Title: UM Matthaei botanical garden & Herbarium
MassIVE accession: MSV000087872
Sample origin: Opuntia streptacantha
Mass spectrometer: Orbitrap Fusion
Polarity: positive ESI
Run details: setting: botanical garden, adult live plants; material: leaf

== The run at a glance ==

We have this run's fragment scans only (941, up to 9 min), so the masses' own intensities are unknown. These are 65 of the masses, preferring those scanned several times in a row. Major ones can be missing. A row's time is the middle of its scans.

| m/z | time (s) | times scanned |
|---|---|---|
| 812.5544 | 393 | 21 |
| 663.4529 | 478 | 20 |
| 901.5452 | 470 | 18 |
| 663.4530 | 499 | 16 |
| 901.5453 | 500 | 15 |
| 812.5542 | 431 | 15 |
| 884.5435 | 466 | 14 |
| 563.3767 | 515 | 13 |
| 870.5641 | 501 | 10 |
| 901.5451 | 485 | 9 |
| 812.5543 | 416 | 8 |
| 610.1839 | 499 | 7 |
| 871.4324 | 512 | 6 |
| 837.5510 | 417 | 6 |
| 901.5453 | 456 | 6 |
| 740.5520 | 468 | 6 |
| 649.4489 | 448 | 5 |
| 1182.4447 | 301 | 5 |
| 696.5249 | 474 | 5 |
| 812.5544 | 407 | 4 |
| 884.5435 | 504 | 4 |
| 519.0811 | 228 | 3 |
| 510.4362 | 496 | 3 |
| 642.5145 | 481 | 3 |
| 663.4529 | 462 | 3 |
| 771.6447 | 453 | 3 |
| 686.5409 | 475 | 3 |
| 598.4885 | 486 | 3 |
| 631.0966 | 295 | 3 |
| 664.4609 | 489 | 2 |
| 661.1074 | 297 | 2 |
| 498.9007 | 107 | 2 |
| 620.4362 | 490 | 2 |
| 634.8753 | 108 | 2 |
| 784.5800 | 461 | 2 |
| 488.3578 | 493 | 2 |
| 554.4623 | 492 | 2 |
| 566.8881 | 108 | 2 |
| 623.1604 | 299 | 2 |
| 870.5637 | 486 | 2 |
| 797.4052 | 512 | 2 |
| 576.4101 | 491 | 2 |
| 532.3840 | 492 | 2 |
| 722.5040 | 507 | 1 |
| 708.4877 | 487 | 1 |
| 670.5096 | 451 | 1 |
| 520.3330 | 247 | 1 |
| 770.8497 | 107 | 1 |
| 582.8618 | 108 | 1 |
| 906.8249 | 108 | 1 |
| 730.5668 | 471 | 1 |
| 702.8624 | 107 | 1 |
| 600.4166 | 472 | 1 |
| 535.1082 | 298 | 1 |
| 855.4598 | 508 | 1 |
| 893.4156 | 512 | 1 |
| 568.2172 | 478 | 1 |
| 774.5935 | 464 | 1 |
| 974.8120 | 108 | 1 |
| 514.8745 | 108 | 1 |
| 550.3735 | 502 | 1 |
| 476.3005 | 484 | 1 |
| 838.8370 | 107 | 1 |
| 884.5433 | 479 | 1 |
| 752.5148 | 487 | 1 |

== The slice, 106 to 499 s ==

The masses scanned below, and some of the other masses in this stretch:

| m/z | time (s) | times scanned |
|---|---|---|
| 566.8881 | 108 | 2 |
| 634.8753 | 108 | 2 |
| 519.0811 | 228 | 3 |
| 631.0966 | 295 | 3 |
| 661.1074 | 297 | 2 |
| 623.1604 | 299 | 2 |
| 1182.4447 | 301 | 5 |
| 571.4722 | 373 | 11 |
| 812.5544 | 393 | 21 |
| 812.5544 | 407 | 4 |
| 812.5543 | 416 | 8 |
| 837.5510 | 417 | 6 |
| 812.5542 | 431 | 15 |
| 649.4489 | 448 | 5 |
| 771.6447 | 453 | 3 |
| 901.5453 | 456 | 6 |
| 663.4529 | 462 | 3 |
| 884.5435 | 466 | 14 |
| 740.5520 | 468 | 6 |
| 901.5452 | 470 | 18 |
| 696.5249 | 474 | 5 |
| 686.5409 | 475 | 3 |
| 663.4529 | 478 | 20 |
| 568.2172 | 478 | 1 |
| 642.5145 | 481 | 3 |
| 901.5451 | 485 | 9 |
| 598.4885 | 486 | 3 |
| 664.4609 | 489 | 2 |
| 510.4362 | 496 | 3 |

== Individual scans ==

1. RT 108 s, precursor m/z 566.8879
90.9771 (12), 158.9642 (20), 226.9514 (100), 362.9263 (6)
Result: Reads as salt cluster ion. (p = 0.80)

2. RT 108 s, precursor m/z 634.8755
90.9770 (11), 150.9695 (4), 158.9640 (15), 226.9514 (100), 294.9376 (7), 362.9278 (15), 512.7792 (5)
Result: Reads as salt cluster ion. (p = 0.80)

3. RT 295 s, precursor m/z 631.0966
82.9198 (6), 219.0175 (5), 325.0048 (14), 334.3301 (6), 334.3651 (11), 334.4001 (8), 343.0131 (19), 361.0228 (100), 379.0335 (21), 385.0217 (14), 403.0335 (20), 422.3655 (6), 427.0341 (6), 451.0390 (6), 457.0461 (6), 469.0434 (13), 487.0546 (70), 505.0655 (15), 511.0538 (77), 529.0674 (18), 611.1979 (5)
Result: Precursor loses C6H10O5 to 469.0434. Tentative formulas, best first: C25H27O17S+ 0.89. The first would be C25H26O17S as [M+H]+. Under C25H27O17S+: assigned ions: 529.0674 C21H21O14S+, 505.0655 C19H21O14S+, 487.0546 C19H19O13S+, 469.0434 C19H17O12S+, 451.0390 C12H19O16S+, 403.0335 C15H15O11S+, 385.0217 C15H13O10S+, 379.0335 C13H15O11S+, 361.0228 C13H13O10S+, 325.0048 C9H9O13+, 219.0175 C4H11O8S+.

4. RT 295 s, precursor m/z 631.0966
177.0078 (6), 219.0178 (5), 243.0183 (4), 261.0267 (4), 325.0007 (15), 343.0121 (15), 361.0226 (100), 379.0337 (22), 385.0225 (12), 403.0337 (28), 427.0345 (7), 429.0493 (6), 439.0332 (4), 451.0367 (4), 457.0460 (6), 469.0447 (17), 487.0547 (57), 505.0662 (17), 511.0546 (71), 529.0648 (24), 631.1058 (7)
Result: Formula C25H26O17S ([M+H]+), rings plus double bonds: 13. No structure assigned.
Peak formulas, by exact mass:
  219.0178 C4H11O8S+
  243.0183 C6H11O8S+
  261.0267 C6H13O9S+
  325.0007 C13H9O8S+
  343.0121 C13H11O9S+
  361.0226 C13H13O10S+
  379.0337 C13H15O11S+
  385.0225 C15H13O10S+
  403.0337 C15H15O11S+
  429.0493 C17H17O11S+
  439.0332 C18H15O11S+ (loss of C7H12O6)
  451.0367 C15H15O16+ (loss of C10H12OS)
  469.0447 C19H17O12S+ (loss of C6H10O5)
  487.0547 C19H19O13S+ (loss of C6H8O4)
  505.0662 C19H21O14S+ (loss of C6H6O3)
  511.0546 C21H19O13S+ (loss of C4H8O4)
  529.0648 C21H21O14S+ (loss of C4H6O3)

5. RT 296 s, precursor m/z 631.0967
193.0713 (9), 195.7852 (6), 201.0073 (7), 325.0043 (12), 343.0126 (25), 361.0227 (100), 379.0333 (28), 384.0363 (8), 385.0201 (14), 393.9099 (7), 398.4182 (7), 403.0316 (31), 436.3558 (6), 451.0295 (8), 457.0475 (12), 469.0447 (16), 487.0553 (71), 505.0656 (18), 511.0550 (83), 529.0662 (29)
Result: Precursor loses C6H10O5 to 469.0447. Tentative formulas, best first: C25H27O17S+ 0.90. The first would be C25H26O17S as [M+H]+. Under C25H27O17S+: fragment formulas: 529.0662 C21H21O14S+, 511.0550 C21H19O13S+, 505.0656 C19H21O14S+, 487.0553 C19H19O13S+, 379.0333 C13H15O11S+, 361.0227 C13H13O10S+, 343.0126 C13H11O9S+, 325.0043 C9H9O13+, 201.0073 C4H9O7S+, 193.0713 C7H13O6+.

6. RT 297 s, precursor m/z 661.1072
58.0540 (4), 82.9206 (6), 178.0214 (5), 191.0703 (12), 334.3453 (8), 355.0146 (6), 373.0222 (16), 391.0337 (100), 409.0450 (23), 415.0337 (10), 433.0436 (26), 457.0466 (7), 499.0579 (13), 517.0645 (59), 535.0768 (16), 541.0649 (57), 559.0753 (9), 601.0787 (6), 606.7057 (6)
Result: Tentative formulas, best first: C33H22N2NaO12+ 0.12.

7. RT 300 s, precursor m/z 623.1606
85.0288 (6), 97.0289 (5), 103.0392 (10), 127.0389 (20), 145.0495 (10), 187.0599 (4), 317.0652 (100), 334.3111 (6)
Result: [M+H]+ of C28H30O16; a weak lead is COc1cc(-c2oc3cc(O)cc(O)c3c(=O)c2OC2OC(COC(=O)CC(C)(O)CC(=O)O)C(O)C(O)C2O)ccc1O or something close to it. (p = 0.52).
Peak formulas, by exact mass:
  85.0288 C4H5O2+
  97.0289 C5H5O2+
  103.0392 C4H7O3+
  127.0389 C6H7O3+
  145.0495 C6H9O4+
  187.0599 C8H11O5+
  317.0652 C16H13O7+
Structure candidates for C28H30O16 [M+H]+, most likely first:
  COc1cc(-c2oc3cc(O)cc(O)c3c(=O)c2OC2OC(COC(=O)CC(C)(O)CC(=O)O)C(O)C(O)C2O)ccc1O 0.19
  not listed 0.81

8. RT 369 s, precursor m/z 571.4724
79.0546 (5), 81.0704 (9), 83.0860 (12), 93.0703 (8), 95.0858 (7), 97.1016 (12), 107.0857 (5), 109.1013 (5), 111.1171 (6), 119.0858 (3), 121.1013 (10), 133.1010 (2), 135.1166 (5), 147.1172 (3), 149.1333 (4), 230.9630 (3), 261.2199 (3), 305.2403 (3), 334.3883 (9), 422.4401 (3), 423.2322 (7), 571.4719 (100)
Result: Ion formula probably C37H63O4+.
Peak formulas, by exact mass:
  79.0546 C6H7+
  81.0704 C6H9+
  83.0860 C6H11+
  93.0703 C7H9+
  95.0858 C7H11+
  97.1016 C7H13+
  107.0857 C8H11+
  109.1013 C8H13+
  111.1171 C8H15+
  119.0858 C9H11+
  121.1013 C9H13+
  133.1010 C10H13+
  135.1166 C10H15+
  147.1172 C11H15+
  149.1333 C11H17+
  571.4719 C37H63O4+ (precursor)

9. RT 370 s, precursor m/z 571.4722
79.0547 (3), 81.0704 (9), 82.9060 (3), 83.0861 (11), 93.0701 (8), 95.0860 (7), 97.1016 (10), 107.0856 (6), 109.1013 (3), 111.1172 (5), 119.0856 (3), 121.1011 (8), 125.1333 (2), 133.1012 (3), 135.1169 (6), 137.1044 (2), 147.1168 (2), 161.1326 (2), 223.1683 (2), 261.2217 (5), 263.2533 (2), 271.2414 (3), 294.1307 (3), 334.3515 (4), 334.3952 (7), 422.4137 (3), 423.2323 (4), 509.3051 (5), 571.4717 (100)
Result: Ion formula probably C37H63O4+.
Peak formulas, by exact mass:
  79.0547 C6H7+
  81.0704 C6H9+
  83.0861 C6H11+
  93.0701 C7H9+
  95.0860 C7H11+
  97.1016 C7H13+
  107.0856 C8H11+
  109.1013 C8H13+
  111.1172 C8H15+
  119.0856 C9H11+
  121.1011 C9H13+
  125.1333 C9H17+
  133.1012 C10H13+
  135.1169 C10H15+
  147.1168 C11H15+
  161.1326 C12H17+
  261.2217 C18H29O+
  271.2414 C20H31+
  571.4717 C37H63O4+ (precursor)

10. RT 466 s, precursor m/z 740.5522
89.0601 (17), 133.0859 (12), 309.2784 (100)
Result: C38H78NO12+; most likely C38H74O12 as [M+NH4]+. No structure assigned. (p = 0.99).
Peak formulas, by exact mass:
  89.0601 C4H9O2+
  133.0859 C6H13O3+
  309.2784 C20H37O2+
Structure candidates for C38H74O12 [M+NH4]+, most likely first:
  CCCCCCCCC=CCCCCCCCC(=O)OCCOCCOCCOCCOCCOCCOCCOCCOCCOCCO (in silico) 0.22
  not listed 0.78

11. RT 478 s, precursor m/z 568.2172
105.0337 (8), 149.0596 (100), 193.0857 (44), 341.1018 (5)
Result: C30H34NO10+; most likely C30H30O10 as [M+NH4]+. No structure assigned. (p = 0.98).
Peak formulas, by exact mass:
  105.0337 C7H5O+
  149.0596 C9H9O2+
  193.0857 C11H13O3+
  341.1018 C19H17O6+
Structure candidates for C30H30O10 [M+NH4]+, most likely first:
  O=C(OCCOCCOC(=O)c1ccccc1C(=O)OCCOCCOC(=O)c1ccccc1)c1ccccc1 (in silico) 0.19
  not listed 0.81

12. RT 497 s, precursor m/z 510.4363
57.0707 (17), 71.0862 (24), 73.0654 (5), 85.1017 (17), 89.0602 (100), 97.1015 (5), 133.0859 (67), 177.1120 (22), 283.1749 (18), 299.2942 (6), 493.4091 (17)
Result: C27H60NO7+; most likely C27H56O7 as [M+NH4]+. No structure assigned. (p = 0.97).
Peak formulas, by exact mass:
  57.0707 C4H9+
  71.0862 C5H11+
  73.0654 C4H9O+
  85.1017 C6H13+
  97.1015 C7H13+
  283.1749 C12H27O7+
  493.4091 C27H57O7+ (loss of NH3)
Structure candidates for C27H56O7 [M+NH4]+, most likely first:
  CCCCCCCCCCCCCCCOCCOCCOCCOCCOCCOCCO 0.50
  not listed 0.50

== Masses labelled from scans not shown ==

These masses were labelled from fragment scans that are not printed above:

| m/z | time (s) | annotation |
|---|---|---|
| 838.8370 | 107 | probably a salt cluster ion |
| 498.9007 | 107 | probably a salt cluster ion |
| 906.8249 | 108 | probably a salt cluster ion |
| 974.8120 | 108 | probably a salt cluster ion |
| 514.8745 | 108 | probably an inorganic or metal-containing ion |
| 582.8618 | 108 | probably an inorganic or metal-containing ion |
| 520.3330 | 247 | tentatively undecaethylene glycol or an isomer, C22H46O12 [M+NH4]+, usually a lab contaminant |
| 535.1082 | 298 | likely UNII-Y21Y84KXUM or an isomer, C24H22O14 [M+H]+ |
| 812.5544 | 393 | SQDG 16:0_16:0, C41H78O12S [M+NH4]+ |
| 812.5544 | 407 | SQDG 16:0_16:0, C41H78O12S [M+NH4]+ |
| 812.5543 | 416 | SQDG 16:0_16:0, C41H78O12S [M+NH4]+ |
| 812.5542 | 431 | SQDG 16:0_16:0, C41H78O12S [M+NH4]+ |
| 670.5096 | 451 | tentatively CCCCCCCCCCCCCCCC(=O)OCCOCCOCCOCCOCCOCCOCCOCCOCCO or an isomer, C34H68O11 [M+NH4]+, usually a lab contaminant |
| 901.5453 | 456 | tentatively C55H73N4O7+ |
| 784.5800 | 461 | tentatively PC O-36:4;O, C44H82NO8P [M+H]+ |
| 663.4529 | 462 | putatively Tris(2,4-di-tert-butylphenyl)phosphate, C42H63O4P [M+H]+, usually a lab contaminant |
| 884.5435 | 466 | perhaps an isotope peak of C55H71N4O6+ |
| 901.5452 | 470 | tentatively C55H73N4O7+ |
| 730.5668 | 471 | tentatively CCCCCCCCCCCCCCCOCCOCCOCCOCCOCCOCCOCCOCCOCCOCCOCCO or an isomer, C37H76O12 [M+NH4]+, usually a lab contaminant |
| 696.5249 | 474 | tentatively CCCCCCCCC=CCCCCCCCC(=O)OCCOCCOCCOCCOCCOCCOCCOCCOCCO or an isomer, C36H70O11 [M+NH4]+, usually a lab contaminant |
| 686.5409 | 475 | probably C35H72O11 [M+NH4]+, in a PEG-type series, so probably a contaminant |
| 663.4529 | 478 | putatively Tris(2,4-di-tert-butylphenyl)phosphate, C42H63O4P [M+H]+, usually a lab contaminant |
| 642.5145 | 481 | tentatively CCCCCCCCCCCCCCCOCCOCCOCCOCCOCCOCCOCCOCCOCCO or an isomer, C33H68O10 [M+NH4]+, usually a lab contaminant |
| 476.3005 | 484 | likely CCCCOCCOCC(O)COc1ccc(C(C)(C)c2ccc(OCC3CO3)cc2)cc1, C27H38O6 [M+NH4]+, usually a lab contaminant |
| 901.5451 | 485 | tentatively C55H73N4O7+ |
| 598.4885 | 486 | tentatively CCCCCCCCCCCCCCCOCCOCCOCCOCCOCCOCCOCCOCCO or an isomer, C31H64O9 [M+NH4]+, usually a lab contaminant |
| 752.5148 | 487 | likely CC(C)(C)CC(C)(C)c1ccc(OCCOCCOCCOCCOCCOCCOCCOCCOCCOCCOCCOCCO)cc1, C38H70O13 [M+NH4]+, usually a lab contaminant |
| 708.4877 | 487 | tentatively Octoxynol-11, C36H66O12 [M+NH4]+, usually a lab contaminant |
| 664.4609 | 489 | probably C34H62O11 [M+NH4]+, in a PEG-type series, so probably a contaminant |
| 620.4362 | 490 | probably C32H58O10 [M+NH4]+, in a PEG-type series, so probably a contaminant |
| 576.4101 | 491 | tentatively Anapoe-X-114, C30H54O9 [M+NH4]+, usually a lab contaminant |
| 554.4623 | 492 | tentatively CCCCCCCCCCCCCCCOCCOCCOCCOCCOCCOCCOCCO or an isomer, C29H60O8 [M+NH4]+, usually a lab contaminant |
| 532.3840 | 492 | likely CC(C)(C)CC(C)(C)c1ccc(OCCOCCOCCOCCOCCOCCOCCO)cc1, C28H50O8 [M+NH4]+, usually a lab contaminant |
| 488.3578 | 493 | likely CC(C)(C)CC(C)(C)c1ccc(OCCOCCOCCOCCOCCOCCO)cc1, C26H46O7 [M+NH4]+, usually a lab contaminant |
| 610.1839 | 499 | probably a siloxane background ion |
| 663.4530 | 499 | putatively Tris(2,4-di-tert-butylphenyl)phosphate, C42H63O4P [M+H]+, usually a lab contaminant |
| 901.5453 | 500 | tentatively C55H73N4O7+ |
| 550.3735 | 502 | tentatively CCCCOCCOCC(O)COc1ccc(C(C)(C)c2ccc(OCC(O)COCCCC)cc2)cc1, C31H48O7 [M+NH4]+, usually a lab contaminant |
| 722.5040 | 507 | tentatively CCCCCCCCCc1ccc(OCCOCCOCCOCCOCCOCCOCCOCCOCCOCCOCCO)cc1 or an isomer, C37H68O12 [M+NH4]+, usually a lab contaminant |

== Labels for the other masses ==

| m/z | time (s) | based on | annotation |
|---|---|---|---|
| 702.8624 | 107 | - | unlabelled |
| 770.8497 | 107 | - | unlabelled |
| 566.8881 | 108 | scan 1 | probably a salt cluster ion |
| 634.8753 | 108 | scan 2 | probably a salt cluster ion |
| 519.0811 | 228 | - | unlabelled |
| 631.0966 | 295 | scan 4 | probably C25H26O17S [M+H]+ |
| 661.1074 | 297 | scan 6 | unlabelled |
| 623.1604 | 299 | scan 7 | tentatively COc1cc(-c2oc3cc(O)cc(O)c3c(=O)c2OC2OC(COC(=O)CC(C)(O)CC(=O)O)C(O)C(O)C2O)ccc1O or an isomer, C28H30O16 [M+H]+ |
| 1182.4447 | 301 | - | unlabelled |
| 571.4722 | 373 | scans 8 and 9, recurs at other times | tentatively C37H63O4+ (perhaps background, or a peak's tail) |
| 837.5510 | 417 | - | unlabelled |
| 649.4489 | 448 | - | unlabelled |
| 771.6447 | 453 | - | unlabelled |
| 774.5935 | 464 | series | likely a PEG-type polymer or detergent, one of a series 44.026 Da apart in neutral mass |
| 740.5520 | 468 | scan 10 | probably C38H74O12 [M+NH4]+ |
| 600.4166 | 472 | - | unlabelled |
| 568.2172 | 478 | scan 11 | probably C30H30O10 [M+NH4]+ |
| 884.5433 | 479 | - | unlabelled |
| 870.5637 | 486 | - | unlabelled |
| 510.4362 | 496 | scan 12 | probably C27H56O7 [M+NH4]+, in a PEG-type series, so probably a contaminant |
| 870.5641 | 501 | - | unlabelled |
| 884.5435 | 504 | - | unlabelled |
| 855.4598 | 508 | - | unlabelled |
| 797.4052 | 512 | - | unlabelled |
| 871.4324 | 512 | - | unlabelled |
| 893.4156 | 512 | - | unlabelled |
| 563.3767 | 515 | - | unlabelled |